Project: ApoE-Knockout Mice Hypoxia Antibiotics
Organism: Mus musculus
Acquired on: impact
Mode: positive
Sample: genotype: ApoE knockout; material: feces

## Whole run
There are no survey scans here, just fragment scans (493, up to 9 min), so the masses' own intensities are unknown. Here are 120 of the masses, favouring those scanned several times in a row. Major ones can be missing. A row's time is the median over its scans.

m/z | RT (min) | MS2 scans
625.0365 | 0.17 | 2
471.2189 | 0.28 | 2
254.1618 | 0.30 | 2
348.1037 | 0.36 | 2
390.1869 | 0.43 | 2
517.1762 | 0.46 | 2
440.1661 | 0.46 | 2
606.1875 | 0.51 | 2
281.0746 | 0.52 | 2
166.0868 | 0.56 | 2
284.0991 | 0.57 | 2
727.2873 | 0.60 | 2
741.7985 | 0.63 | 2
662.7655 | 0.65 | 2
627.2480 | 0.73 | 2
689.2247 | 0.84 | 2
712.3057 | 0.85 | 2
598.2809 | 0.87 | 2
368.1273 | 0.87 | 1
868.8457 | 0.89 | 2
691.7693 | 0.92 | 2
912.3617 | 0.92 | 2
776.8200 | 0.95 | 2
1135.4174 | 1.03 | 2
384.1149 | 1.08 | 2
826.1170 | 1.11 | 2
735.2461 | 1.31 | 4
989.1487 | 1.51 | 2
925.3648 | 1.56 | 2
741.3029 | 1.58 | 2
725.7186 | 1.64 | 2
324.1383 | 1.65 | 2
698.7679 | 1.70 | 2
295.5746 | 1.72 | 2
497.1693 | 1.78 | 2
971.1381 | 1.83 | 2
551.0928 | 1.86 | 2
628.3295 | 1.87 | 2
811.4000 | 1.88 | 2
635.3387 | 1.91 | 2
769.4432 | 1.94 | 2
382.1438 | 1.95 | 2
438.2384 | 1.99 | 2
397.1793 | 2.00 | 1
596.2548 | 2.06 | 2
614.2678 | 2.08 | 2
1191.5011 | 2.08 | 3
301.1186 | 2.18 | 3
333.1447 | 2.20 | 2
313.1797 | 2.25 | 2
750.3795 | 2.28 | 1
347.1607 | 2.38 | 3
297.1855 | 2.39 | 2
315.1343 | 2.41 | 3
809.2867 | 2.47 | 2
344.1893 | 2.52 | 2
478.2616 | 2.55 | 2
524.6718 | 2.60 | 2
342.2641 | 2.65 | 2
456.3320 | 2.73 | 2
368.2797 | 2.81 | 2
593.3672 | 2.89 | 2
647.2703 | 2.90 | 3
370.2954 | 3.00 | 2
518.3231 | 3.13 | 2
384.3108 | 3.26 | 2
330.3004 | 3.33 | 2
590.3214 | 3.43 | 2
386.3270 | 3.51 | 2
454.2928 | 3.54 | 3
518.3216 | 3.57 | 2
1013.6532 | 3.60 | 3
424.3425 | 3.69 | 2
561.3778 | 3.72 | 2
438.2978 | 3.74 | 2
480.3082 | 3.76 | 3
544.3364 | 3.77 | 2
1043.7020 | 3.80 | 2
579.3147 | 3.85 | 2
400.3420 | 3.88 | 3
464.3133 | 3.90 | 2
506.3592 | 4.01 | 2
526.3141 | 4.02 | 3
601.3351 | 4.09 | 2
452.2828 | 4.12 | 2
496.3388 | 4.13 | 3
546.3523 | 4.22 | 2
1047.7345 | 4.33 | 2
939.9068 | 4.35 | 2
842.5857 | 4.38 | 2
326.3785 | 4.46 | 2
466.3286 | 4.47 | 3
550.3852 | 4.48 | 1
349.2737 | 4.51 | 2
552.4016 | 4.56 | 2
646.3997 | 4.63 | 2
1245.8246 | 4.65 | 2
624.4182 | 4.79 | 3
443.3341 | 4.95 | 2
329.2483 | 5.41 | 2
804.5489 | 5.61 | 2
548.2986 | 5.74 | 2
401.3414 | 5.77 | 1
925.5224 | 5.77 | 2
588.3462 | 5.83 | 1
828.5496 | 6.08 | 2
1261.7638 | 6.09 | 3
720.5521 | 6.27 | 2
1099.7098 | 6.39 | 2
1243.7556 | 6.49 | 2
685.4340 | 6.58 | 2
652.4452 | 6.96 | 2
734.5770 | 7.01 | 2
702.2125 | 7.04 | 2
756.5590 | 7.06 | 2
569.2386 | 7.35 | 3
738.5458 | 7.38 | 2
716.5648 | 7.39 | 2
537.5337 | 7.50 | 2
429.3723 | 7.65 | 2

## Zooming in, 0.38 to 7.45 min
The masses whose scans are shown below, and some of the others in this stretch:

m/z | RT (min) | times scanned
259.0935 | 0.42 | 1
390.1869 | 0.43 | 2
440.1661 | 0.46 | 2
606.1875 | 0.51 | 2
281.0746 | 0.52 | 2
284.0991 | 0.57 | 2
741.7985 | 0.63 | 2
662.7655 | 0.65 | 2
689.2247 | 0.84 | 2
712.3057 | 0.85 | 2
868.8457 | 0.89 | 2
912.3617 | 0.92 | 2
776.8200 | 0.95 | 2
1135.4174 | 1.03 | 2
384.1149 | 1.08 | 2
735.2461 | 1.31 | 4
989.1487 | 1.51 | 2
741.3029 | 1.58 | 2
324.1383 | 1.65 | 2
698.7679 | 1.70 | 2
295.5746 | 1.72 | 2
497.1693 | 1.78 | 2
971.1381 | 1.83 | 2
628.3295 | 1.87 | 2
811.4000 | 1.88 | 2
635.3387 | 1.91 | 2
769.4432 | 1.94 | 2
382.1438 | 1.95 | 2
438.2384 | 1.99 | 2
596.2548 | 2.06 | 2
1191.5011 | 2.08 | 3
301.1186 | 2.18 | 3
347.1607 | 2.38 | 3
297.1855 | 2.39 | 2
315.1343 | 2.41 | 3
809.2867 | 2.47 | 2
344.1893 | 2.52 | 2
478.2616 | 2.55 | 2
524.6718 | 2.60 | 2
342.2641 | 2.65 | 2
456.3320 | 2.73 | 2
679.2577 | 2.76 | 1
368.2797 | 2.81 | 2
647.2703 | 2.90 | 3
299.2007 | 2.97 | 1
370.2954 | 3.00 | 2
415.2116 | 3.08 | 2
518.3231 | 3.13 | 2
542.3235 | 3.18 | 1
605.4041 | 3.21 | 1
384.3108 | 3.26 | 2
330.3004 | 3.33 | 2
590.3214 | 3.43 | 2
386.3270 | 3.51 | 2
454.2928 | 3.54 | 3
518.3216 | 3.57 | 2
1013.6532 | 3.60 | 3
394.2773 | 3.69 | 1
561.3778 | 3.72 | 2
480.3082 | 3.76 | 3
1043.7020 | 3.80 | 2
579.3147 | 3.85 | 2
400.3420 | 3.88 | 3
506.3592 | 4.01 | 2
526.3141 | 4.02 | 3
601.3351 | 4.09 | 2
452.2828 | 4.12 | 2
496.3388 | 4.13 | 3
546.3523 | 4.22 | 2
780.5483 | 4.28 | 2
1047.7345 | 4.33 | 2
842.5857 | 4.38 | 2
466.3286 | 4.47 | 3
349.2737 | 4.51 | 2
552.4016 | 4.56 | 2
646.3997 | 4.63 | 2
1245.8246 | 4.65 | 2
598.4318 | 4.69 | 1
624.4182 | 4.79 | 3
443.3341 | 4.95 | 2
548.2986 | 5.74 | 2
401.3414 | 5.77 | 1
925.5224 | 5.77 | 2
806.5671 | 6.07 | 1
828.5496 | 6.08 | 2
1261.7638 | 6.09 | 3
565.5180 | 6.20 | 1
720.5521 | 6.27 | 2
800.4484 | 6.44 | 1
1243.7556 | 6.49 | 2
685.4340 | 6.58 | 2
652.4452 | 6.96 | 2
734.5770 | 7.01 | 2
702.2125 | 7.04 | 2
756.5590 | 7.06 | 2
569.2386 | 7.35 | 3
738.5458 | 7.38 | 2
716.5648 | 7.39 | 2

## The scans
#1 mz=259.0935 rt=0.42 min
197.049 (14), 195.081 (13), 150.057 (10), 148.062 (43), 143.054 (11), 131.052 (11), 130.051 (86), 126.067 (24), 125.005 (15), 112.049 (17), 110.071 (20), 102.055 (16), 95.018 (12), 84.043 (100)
Ion formula C10H15N2O6+; adduct and structure open. This scan alone may not settle the call.
Peak formulas, by exact mass: 84.043 = C4H6NO+; 102.055 = C4H8NO2+; 130.051 = C5H8NO3+; 148.062 = C8H8N2O+•

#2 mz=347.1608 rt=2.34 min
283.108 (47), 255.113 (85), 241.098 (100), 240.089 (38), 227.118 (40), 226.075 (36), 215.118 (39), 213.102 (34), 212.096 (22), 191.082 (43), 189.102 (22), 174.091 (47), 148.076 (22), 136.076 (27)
C18H23N2O5+; most likely C18H22N2O5 as [M+H]+. No structure assigned. This scan alone may not settle the call.
Peak formulas, by exact mass: 136.076 = C8H10NO+; 148.076 = C9H10NO+; 174.091 = C11H12NO+; 189.102 = C11H13N2O+; 191.082 = C10H11N2O2+; 212.096 = C13H12N2O+•; 213.102 = C13H13N2O+; 215.118 = C13H15N2O+; 226.075 = C13H10N2O2+•; 227.118 = C14H15N2O+; 240.089 = C14H12N2O2+•; 241.098 = C14H13N2O2+; 255.113 = C15H15N2O2+ (loss of C3H8O3); 283.108 = C16H15N2O3+

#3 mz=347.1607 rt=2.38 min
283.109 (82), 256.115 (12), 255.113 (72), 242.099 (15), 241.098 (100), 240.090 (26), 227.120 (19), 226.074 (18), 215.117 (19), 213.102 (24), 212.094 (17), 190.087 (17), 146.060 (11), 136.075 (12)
C18H23N2O5+; most likely C18H22N2O5 as [M+H]+. No structure assigned.
Peak formulas, by exact mass: 136.075 = C8H10NO+; 146.060 = C9H8NO+; 190.087 = C11H12NO2+; 212.094 = C13H12N2O+•; 213.102 = C13H13N2O+; 215.117 = C13H15N2O+; 226.074 = C13H10N2O2+•; 240.090 = C14H12N2O2+•; 241.098 = C14H13N2O2+; 255.113 = C15H15N2O2+ (loss of C3H8O3); 283.109 = C16H15N2O3+

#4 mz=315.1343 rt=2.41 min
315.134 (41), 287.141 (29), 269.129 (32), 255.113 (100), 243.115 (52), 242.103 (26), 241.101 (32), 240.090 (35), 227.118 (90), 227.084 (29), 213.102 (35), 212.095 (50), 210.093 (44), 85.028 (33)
C17H19N2O4+; most likely C17H18N2O4 as [M+H]+. No structure assigned.
Peak formulas, by exact mass: 85.028 = C4H5O2+; 210.093 = C14H12NO+; 212.095 = C13H12N2O+•; 213.102 = C13H13N2O+; 227.118 = C14H15N2O+ (loss of C3H4O3); 240.090 = C14H12N2O2+•; 243.115 = C14H15N2O2+ (loss of C3H4O2); 255.113 = C15H15N2O2+ (loss of C2H4O2); 269.129 = C16H17N2O2+ (loss of CH2O2); 287.141 = C16H19N2O3+ (loss of CO); 315.134 = C17H19N2O4+ (precursor)
Ranked candidates for C17H18N2O4 [M+H]+: DMCM, CCc1c(C(=O)OC)ncc2[nH]c3cc(OC)c(OC)cc3c12 (0.07); CC(=O)OC1CCn2c3c(c(C)c21)C(=O)C(N1CC1)=C(C)C3=O (0.03); not listed (0.90)

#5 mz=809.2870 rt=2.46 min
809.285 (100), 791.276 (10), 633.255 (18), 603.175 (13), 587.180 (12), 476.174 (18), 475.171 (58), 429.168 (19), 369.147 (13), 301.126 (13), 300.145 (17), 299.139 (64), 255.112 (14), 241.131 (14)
Losses from the precursor: H2O to 791.276, C6H8O6 to 633.255.

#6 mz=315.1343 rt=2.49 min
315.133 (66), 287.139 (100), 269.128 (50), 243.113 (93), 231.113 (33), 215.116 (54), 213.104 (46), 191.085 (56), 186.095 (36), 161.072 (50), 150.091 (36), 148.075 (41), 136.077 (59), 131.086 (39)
C17H19N2O4+; most likely C17H18N2O4 as [M+H]+. No structure assigned.
Peak formulas, by exact mass: 131.086 = C10H11+; 148.075 = C9H10NO+; 150.091 = C9H12NO+; 191.085 = C15H11+; 215.116 = C13H15N2O+; 231.113 = C13H15N2O2+ (loss of C4H4O2); 243.113 = C14H15N2O2+ (loss of C3H4O2); 269.128 = C16H17N2O2+ (loss of CH2O2); 287.139 = C16H19N2O3+ (loss of CO); 315.133 = C17H19N2O4+ (precursor)

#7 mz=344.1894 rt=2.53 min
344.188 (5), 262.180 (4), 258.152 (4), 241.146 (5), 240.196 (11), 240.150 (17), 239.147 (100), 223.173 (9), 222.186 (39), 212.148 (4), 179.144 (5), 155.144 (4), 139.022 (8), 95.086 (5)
Ion formula probably C17H30NO4S+.
Peak formulas, by exact mass: 95.086 = C7H11+; 139.022 = C7H7OS+; 179.144 = C12H19O+; 222.186 = C14H24NO+; 239.147 = C14H23OS+; 240.196 = C14H26NO2+; 262.180 = C16H24NO2+; 344.188 = C17H30NO4S+ (precursor)

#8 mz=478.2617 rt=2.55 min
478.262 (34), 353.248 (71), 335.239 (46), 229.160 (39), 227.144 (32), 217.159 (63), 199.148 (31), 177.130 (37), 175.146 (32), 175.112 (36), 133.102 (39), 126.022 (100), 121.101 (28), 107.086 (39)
C26H40NO5S+; most likely C26H39NO5S as [M+H]+. No structure assigned. Likely class: Steroids and steroid derivatives.
Peak formulas, by exact mass: 107.086 = C8H11+; 121.101 = C9H13+; 126.022 = C2H8NO3S+; 133.102 = C10H13+; 175.112 = C12H15O+; 177.130 = C9H21OS+; 199.148 = C15H19+; 217.159 = C15H21O+; 227.144 = C16H19O+; 229.160 = C16H21O+; 353.248 = C24H33O2+; 478.262 = C26H40NO5S+ (precursor)
Ranked candidates: CC(CCC(=O)NCCS(=O)(=O)O)C1CCC2C3C=CC4=CC(=O)CCC4(C)C3CCC12C as [M+H]+ (in silico) (0.17); CC(CCC(=O)NCCS(=O)(=O)O)C1CCC2C3C(O)CC4=CC(=O)CCC4(C)C3CCC12C as [M+H-H2O]+ (0.06); not listed (0.77)

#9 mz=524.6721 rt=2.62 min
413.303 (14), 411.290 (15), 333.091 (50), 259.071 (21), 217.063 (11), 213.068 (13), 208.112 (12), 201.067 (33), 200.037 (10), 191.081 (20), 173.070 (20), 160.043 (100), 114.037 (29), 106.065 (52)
Small ions: 106.065 C7H8N+.

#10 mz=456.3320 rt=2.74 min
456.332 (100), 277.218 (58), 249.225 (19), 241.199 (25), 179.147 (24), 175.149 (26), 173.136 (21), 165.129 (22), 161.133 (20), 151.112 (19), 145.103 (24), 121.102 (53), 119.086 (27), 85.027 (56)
Ion formula probably C25H46NO6+. This scan alone may not settle the call.

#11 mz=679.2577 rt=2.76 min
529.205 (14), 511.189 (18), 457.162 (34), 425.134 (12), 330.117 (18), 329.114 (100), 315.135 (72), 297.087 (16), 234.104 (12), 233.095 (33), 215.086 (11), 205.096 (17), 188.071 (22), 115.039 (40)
Small ions: 115.039 C5H7O3+.

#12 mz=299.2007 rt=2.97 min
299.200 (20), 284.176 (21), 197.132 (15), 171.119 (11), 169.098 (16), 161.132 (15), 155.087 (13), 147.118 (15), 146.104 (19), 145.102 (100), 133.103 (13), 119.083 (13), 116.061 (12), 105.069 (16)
Ion formula probably C20H27O2+.
Peak formulas, by exact mass: 105.069 = C8H9+; 116.061 = C9H8+•; 145.102 = C11H13+; 161.132 = C12H17+; 197.132 = C15H17+; 284.176 = C19H24O2+•; 299.200 = C20H27O2+ (precursor)

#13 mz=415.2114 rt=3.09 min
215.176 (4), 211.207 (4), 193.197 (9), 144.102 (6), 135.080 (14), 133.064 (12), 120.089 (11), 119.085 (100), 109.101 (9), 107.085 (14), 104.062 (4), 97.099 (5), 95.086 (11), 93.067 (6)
Ion formula probably C22H32NaO6+.
Peak formulas, by exact mass: 95.086 = C7H11+; 107.085 = C8H11+; 109.101 = C8H13+; 119.085 = C9H11+; 133.064 = C9H9O+; 135.080 = C9H11O+
Ranked candidates for C22H32O6 [M+Na]+: CC(=O)OC1(C)C(OC(=O)C2(C)OC2C)CCC2(C)CC(=O)C(=C(C)C)CC21 (0.47); not listed (0.53)

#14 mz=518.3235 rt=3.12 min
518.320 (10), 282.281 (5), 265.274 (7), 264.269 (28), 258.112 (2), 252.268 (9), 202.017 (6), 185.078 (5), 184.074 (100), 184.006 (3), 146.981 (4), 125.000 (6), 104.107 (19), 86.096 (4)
Tentatively the lipid LPC 18:3 (C26H48NO7P, [M+H]+).
Peak formulas, by exact mass: 104.107 = C5H14NO+; 125.000 = C2H6O4P+; 184.074 = C5H15NO4P+; 252.268 = C17H34N+; 264.269 = C18H34N+; 282.281 = C18H36NO+; 518.320 = C26H49NO7P+ (precursor)

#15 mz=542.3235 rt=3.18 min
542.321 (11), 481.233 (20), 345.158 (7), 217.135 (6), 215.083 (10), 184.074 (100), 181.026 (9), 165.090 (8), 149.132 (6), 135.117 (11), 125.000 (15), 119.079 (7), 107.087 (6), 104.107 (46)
C28H49NO7P+; most likely C28H48NO7P as [M+H]+. No structure assigned. This scan alone may not settle the call.
Peak formulas, by exact mass: 104.107 = C5H14NO+; 125.000 = C2H6O4P+; 135.117 = C10H15+; 149.132 = C11H17+; 181.026 = C5H10O5P+; 184.074 = C5H15NO4P+; 215.083 = C10H16O3P+; 542.321 = C28H49NO7P+ (precursor)

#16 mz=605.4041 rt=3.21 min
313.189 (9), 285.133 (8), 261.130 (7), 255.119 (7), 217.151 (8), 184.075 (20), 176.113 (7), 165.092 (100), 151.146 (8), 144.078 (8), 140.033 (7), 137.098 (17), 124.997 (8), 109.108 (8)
Ion formula C35H57O8+; adduct and structure open. Likely class: Prenol lipids.
Peak formulas, by exact mass: 165.092 = C10H13O2+; 255.119 = C20H15+; 285.133 = C14H21O6+

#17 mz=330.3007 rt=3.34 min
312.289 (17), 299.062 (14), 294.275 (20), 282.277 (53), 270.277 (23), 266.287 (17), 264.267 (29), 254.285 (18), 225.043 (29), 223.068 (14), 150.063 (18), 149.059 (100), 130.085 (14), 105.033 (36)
Ion formula probably C19H40NO3+.

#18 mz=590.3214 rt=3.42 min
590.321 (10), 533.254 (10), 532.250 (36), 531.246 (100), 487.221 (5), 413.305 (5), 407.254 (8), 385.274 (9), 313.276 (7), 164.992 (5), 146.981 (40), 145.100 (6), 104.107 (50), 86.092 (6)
Tentatively the lipid LPC 22:6 (C30H50NO7P, [M+Na]+).
Peak formulas, by exact mass: 104.107 = C5H14NO+; 146.981 = C2H5NaO4P+; 164.992 = C2H7NaO5P+; 487.221 = C25H37NaO6P+; 531.246 = C27H41NaO7P+ (loss of C3H9N); 590.321 = C30H50NNaO7P+ (precursor)

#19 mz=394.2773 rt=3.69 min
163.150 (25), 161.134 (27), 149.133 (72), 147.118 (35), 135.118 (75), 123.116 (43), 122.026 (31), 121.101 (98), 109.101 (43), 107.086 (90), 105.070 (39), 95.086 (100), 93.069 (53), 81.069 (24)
Tentatively S-geranylgeranyl-cysteine, CC(C)=CCCC(C)=CCCC(C)=CCCC(C)=CCSCC(N)C(=O)O (C23H39NO2S, [M+H]+). Likely class: Prenol lipids.
Peak formulas, by exact mass: 93.069 = C7H9+; 95.086 = C7H11+; 105.070 = C8H9+; 107.086 = C8H11+; 109.101 = C8H13+; 121.101 = C9H13+; 122.026 = C3H8NO2S+; 135.118 = C10H15+; 149.133 = C11H17+
Ranked candidates for C23H39NO2S [M+H]+: S-geranylgeranyl-cysteine, CC(C)=CCCC(C)=CCCC(C)=CCCC(C)=CCSCC(N)C(=O)O (0.55); CC(C)=CCCC(C)=CCC(C=C(C)CCC=C(C)C)SCC(N)C(=O)O (0.06); CC(C)=CCCC(C)=CCCC(C)=CCCC(C)=CCNC(CS)C(=O)O (0.05); CC(C)=CCCC(C)=CCCC(C)=CCCC(C)=CCOC(=O)C(N)CS (0.03); not listed (0.31)

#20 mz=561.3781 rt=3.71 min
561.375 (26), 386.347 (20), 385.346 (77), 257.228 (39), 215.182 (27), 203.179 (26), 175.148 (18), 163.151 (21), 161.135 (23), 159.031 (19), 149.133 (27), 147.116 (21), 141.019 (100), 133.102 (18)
Ion formula probably C33H53O7+.
Peak formulas, by exact mass: 133.102 = C10H13+; 141.019 = C6H5O4+; 147.116 = C11H15+; 149.133 = C11H17+; 175.148 = C13H19+; 203.179 = C15H23+; 257.228 = C19H29+; 385.346 = C27H45O+; 561.375 = C33H53O7+ (precursor)

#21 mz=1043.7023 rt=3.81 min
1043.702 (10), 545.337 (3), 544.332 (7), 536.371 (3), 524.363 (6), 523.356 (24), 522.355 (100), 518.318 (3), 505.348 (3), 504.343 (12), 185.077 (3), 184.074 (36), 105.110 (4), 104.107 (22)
Ion formula C52H105N2O14P2+; adduct and structure open. Some main peaks are unassigned, so the spectrum may be mixed.

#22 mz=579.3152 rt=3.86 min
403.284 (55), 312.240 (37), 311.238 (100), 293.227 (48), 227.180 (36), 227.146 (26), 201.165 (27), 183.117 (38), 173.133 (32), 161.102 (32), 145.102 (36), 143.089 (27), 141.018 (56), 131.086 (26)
Ion formula probably C31H47O10+.
Peak formulas, by exact mass: 131.086 = C10H11+; 141.018 = C6H5O4+; 145.102 = C11H13+; 173.133 = C13H17+; 183.117 = C14H15+; 201.165 = C15H21+; 227.180 = C17H23+; 293.227 = C22H29+; 311.238 = C22H31O+; 403.284 = C25H39O4+

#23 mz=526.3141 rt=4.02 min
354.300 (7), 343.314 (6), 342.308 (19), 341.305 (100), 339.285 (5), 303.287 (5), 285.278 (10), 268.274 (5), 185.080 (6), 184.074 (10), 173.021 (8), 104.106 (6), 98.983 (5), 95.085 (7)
Tentatively the lipid LPS 18:0 (C24H48NO9P, [M+H]+).
Peak formulas, by exact mass: 95.085 = C7H11+; 104.106 = C5H14NO+; 173.021 = C3H10O6P+; 184.074 = C5H15NO4P+; 185.080 = C9H13O4+; 285.278 = C18H37O2+; 341.305 = C21H41O3+; 354.300 = C21H40NO3+

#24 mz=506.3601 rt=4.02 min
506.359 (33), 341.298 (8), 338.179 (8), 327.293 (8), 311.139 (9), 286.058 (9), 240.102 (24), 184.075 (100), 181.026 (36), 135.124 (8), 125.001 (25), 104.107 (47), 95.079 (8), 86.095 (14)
Tentatively the lipid LPC O-18:2 (C26H52NO6P, [M+H]+).
Peak formulas, by exact mass: 86.095 = C5H12N+; 104.107 = C5H14NO+; 181.026 = C5H10O5P+; 184.075 = C12H10NO+; 506.359 = C26H53NO6P+ (precursor)

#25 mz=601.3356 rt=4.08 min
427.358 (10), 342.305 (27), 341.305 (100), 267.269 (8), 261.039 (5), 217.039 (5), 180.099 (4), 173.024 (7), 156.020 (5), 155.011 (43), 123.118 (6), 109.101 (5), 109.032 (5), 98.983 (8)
Probably LPI 18:0, C27H53O12P, as [M+H]+.
Peak formulas, by exact mass: 98.983 = H4O4P+; 109.101 = C8H13+; 123.118 = C9H15+; 155.011 = C3H8O5P+; 267.269 = C18H35O+; 341.305 = C21H41O3+

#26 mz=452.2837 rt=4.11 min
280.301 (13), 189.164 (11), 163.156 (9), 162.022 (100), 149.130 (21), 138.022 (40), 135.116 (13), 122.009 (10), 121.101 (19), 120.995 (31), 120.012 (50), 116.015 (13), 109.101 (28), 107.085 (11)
Tentatively CC(=O)NC(CS(=O)CC=C(C)CCC=C(C)CCC=C(C)CCC=C(C)C)C(=O)O (C25H41NO4S, [M+H]+).
Peak formulas, by exact mass: 107.085 = C8H11+; 109.101 = C8H13+; 120.012 = C3H6NO2S+; 120.995 = C3H5O3S+; 121.101 = C9H13+; 135.116 = C10H15+; 138.022 = C3H8NO3S+; 162.022 = C5H8NO3S+; 189.164 = C14H21+; 280.301 = C19H38N+
Ranked candidates for C25H41NO4S [M+H]+: CC(=O)NC(CS(=O)CC=C(C)CCC=C(C)CCC=C(C)CCC=C(C)C)C(=O)O (0.54); not listed (0.46)

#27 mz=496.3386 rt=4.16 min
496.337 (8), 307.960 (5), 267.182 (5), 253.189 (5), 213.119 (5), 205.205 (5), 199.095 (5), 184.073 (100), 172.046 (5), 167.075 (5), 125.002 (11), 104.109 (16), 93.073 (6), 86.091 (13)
Ion formula C24H51NO7P+; adduct and structure open. Likely class: Glycerophospholipids. This scan alone may not settle the call.
Peak formulas, by exact mass: 184.073 = C5H15NO4P+; 199.095 = C10H15O4+; 496.337 = C24H51NO7P+ (precursor)

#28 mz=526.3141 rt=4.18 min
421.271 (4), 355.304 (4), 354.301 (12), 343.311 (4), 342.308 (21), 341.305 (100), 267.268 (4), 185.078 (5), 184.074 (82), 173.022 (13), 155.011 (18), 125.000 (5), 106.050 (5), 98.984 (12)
Tentatively the lipid LPS 18:0 (C24H48NO9P, [M+H]+).
Peak formulas, by exact mass: 98.984 = H4O4P+; 106.050 = C3H8NO3+; 125.000 = C2H6O4P+; 155.011 = C3H8O5P+; 173.022 = C3H10O6P+; 184.074 = C5H15NO4P+; 341.305 = C21H41O3+; 354.301 = C21H40NO3+; 421.271 = C21H42O6P+

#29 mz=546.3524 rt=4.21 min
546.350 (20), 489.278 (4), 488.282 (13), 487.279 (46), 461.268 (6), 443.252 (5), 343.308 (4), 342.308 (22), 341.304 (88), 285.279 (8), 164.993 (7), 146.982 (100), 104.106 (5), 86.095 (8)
Probably LPC 18:0, C26H54NO7P, as [M+Na]+.
Peak formulas, by exact mass: 146.982 = C2H5NaO4P+; 164.993 = C2H7NaO5P+; 285.279 = C18H37O2+; 341.304 = C21H41O3+; 443.252 = C21H41NaO6P+; 487.279 = C23H45NaO7P+ (loss of C3H9N); 546.350 = C26H54NNaO7P+ (precursor)

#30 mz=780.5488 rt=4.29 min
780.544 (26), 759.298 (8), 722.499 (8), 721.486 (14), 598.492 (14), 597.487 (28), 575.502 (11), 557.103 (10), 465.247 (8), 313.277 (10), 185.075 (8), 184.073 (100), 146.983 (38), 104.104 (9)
C44H79NO8P+; most likely C44H78NO8P as [M+H]+. No structure assigned. Likely class: Glycerophospholipids.
Peak formulas, by exact mass: 184.073 = C5H15NO4P+; 575.502 = C37H67O4+; 721.486 = C41H70O8P+ (loss of C3H9N)

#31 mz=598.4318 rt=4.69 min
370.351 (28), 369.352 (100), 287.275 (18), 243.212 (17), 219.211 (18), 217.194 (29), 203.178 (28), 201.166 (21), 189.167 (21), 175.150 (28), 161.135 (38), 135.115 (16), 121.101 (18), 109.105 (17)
No annotation.

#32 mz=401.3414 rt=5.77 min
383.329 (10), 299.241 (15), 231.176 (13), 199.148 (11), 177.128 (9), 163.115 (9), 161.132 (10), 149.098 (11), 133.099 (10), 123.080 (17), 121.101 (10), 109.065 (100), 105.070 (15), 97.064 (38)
C27H45O2+; most likely C27H44O2 as [M+H]+. No structure assigned. Likely class: Steroids and steroid derivatives.
Peak formulas, by exact mass: 97.064 = C6H9O+; 105.070 = C8H9+; 109.065 = C7H9O+; 121.101 = C9H13+; 123.080 = C8H11O+; 161.132 = C12H17+; 177.128 = C12H17O+; 199.148 = C15H19+; 231.176 = C16H23O+; 383.329 = C27H43O+ (loss of H2O)
Ranked candidates for C27H44O2 [M+H]+: CC(C)CC(O)CC(C)C1CCC2C3CCC4=CC(=O)CCC4(C)C3CCC12C (0.20); CC(C)CCC(O)C(C)C1CCC2C3CCC4=CC(=O)CCC4(C)C3CCC12C (0.10); 3-oxocholest-4-en-26-ol, CC(CO)CCCC(C)C1CCC2C3CCC4=CC(=O)CCC4(C)C3CCC12C (0.08); CC(C)CCCC(C)(O)C1CCC2C3CCC4=CC(=O)CCC4(C)C3CCC21C (in silico) (0.03); CC(C)C(O)CCC(C)C1CCC2C3CCC4=CC(=O)CCC4(C)C3CCC12C (in silico) (0.03); not listed (0.56)

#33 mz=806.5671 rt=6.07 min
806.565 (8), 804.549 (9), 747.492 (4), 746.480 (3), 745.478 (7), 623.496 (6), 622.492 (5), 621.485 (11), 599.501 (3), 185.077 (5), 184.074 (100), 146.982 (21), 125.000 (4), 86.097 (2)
C46H81NO8P+; most likely C46H80NO8P as [M+H]+. No structure assigned. Likely class: Glycerophospholipids.
Peak formulas, by exact mass: 184.074 = C5H15NO4P+; 806.565 = C46H81NO8P+ (precursor)

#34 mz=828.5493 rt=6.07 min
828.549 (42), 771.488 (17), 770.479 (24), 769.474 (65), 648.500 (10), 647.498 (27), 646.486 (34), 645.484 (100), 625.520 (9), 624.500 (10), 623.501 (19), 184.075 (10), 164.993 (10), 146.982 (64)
Elutes with scan 33, and the two masses fit one molecule, C46H80NO8P, as [M+H]+ there and [M+Na]+ here. That would make the ion C46H80NNaO8P+.
Peak formulas, by exact mass: 146.982 = C2H5NaO4P+; 164.993 = C2H7NaO5P+; 184.075 = C12H10NO+; 769.474 = C43H71NaO8P+ (loss of C3H9N); 828.549 = C46H80NNaO8P+ (precursor)

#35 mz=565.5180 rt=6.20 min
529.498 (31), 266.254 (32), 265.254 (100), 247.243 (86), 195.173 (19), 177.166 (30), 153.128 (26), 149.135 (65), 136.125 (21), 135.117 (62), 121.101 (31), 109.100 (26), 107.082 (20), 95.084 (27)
Ion formula C36H69O4+; adduct and structure open. Likely class: Fatty Acyls.
Peak formulas, by exact mass: 109.100 = C8H13+; 121.101 = C9H13+; 135.117 = C10H15+; 153.128 = C10H17O+; 195.173 = C13H23O+; 247.243 = C18H31+; 265.254 = C18H33O+; 529.498 = C36H65O2+ (loss of 2 H2O)

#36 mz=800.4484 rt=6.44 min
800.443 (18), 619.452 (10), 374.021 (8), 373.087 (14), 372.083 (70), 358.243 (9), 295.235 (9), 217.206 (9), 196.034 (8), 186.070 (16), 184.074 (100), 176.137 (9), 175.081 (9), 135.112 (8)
Small ions: 135.112 C5H15N2O2+.

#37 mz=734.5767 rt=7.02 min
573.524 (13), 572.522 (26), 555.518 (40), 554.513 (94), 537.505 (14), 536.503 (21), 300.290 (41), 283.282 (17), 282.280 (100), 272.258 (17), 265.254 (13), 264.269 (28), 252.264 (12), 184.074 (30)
[M+H]+ of C40H79NO10. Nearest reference: HexCer 34:0;O4; the fit is partial. Only the total of carbons and double bonds is known. (hexosylceramide).
Peak formulas, by exact mass: 264.269 = C18H34N+; 265.254 = C18H33O+; 272.258 = C16H34NO2+; 282.280 = C18H36NO+; 300.290 = C18H38NO2+; 536.503 = C34H66NO3+; 554.513 = C34H68NO4+

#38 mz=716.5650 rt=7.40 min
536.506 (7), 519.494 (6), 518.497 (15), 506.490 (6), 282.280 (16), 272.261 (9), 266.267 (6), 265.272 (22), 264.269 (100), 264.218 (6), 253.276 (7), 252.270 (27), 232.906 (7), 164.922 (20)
C40H78NO9+; most likely C40H77NO9 as [M+H]+. No structure assigned. Likely class: Sphingolipids.
Peak formulas, by exact mass: 252.270 = C17H34N+; 264.218 = C13H30NO4+; 264.269 = C18H34N+; 282.280 = C18H36NO+; 506.490 = C33H64NO2+; 518.497 = C34H64NO2+; 519.494 = C38H63+; 536.506 = C34H66NO3+

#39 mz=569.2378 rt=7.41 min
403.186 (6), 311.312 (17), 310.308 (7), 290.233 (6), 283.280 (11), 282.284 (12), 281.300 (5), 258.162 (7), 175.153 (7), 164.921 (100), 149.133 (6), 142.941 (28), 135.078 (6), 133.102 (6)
Small ions: 149.133 C11H17+, 133.102 C10H13+.

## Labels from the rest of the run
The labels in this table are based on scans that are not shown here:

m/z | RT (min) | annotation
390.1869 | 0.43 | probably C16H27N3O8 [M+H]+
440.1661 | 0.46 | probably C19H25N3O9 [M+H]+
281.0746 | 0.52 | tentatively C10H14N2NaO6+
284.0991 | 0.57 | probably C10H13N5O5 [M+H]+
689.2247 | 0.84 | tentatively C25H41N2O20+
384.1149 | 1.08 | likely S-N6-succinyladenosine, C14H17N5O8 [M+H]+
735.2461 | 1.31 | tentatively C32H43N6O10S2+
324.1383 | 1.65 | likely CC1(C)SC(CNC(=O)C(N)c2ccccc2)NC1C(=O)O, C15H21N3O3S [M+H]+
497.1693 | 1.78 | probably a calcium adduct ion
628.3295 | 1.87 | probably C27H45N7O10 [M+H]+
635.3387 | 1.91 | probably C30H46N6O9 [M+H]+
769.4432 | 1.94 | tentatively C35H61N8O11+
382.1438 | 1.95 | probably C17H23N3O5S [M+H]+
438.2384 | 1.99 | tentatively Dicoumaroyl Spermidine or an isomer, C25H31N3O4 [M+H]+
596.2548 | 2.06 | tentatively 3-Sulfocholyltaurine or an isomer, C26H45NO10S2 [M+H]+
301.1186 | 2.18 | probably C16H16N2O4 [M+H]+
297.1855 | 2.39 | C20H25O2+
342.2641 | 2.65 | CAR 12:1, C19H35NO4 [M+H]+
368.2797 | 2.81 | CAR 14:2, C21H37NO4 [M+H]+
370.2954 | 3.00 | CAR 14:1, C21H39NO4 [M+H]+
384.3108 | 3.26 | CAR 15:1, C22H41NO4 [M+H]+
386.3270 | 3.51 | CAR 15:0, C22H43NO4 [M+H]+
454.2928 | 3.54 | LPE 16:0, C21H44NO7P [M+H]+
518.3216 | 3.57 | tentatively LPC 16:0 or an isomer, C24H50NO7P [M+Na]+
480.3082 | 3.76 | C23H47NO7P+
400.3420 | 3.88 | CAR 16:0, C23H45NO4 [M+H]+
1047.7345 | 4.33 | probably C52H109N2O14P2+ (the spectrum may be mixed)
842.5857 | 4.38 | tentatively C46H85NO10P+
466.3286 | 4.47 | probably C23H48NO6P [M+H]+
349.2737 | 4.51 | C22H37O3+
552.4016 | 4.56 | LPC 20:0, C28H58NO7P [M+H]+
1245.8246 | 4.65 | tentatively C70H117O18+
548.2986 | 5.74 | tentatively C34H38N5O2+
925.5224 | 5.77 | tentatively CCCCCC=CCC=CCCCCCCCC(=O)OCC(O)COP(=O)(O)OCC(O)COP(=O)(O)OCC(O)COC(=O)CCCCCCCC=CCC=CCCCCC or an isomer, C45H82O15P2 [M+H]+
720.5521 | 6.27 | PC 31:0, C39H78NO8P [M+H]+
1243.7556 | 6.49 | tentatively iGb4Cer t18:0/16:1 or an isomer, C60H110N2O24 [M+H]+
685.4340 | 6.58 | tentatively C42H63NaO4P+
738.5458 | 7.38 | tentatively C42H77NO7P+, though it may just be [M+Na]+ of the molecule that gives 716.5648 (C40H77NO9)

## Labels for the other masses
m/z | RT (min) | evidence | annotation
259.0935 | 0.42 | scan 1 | probably C10H15N2O6+
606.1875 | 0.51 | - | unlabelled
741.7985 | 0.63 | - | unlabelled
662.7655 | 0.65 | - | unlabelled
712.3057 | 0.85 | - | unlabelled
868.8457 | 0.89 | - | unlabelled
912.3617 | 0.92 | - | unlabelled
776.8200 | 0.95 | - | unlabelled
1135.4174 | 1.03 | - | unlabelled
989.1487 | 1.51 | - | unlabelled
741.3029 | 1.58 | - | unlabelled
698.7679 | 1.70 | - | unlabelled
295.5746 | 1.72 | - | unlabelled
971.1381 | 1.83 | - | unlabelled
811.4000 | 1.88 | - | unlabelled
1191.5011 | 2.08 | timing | probably [2M+H]+ of the molecule that gives 596.2548 (tentatively 3-Sulfocholyltaurine or an isomer)
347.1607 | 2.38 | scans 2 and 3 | probably C18H22N2O5 [M+H]+
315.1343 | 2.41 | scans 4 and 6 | probably C17H18N2O4 [M+H]+
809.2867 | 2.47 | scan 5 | unlabelled
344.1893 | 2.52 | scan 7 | tentatively C17H30NO4S+
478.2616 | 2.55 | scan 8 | probably C26H39NO5S [M+H]+
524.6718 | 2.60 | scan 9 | unlabelled
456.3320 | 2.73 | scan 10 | tentatively C25H46NO6+
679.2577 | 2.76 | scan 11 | unlabelled
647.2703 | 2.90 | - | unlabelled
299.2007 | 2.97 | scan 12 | tentatively C20H27O2+
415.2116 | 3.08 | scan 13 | tentatively C22H32NaO6+
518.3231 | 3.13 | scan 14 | tentatively LPC 18:3, C26H48NO7P [M+H]+
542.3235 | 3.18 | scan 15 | probably C28H48NO7P [M+H]+
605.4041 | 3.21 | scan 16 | C35H57O8+
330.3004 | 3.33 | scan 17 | tentatively C19H40NO3+
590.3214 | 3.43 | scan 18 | tentatively LPC 22:6, C30H50NO7P [M+Na]+
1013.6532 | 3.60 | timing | probably [2M+Na]+ of the molecule that gives 518.3216 (tentatively LPC 16:0 or an isomer)
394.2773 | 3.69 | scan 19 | tentatively S-geranylgeranyl-cysteine, C23H39NO2S [M+H]+
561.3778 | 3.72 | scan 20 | tentatively C33H53O7+
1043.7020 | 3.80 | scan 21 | probably C52H105N2O14P2+ (the spectrum may be mixed)
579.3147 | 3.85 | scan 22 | tentatively C31H47O10+
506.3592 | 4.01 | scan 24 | tentatively LPC O-18:2, C26H52NO6P [M+H]+
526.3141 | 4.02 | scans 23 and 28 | tentatively LPS 18:0, C24H48NO9P [M+H]+
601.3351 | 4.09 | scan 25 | likely LPI 18:0, C27H53O12P [M+H]+
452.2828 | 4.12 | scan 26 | tentatively CC(=O)NC(CS(=O)CC=C(C)CCC=C(C)CCC=C(C)CCC=C(C)C)C(=O)O, C25H41NO4S [M+H]+
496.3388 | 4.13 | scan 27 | probably C24H51NO7P+
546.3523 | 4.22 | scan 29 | likely LPC 18:0, C26H54NO7P [M+Na]+
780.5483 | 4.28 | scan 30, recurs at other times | probably C44H78NO8P [M+H]+ (perhaps background, or a peak's tail)
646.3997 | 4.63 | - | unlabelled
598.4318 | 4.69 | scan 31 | unlabelled
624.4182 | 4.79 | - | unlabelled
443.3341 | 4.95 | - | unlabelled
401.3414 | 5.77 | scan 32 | probably C27H44O2 [M+H]+
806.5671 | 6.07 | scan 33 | probably C46H80NO8P [M+H]+
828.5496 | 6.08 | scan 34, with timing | probably [M+Na]+ of the molecule that gives 806.5671 (C46H80NO8P)
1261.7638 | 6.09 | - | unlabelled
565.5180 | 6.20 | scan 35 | C36H69O4+
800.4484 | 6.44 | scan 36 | unlabelled
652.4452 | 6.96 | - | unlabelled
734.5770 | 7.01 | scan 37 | tentatively HexCer 34:0;O4 or an isomer, C40H79NO10 [M+H]+
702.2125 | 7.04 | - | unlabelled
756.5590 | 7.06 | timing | probably [M+Na]+ of the molecule that gives 734.5770 (tentatively HexCer 34:0;O4 or an isomer)
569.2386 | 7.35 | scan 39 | unlabelled
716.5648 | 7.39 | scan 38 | probably C40H77NO9 [M+H]+

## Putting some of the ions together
- At 2.06 min, 2 masses probably come from one molecule, tentatively 3-Sulfocholyltaurine or an isomer (C26H45NO10S2): 596.2548 [M+H]+ and 1191.5011 [2M+H]+.
- At 3.57 min, 2 masses probably come from one molecule, tentatively LPC 16:0 or an isomer (C24H50NO7P): 518.3216 [M+Na]+ and 1013.6532 [2M+Na]+.
- At 6.07 min, 2 masses probably come from one molecule, C46H80NO8P: 806.5671 [M+H]+ and 828.5496 [M+Na]+.
- At 7.01 min, 2 masses probably come from one molecule, tentatively HexCer 34:0;O4 or an isomer (C40H79NO10): 734.5770 [M+H]+ and 756.5590 [M+Na]+.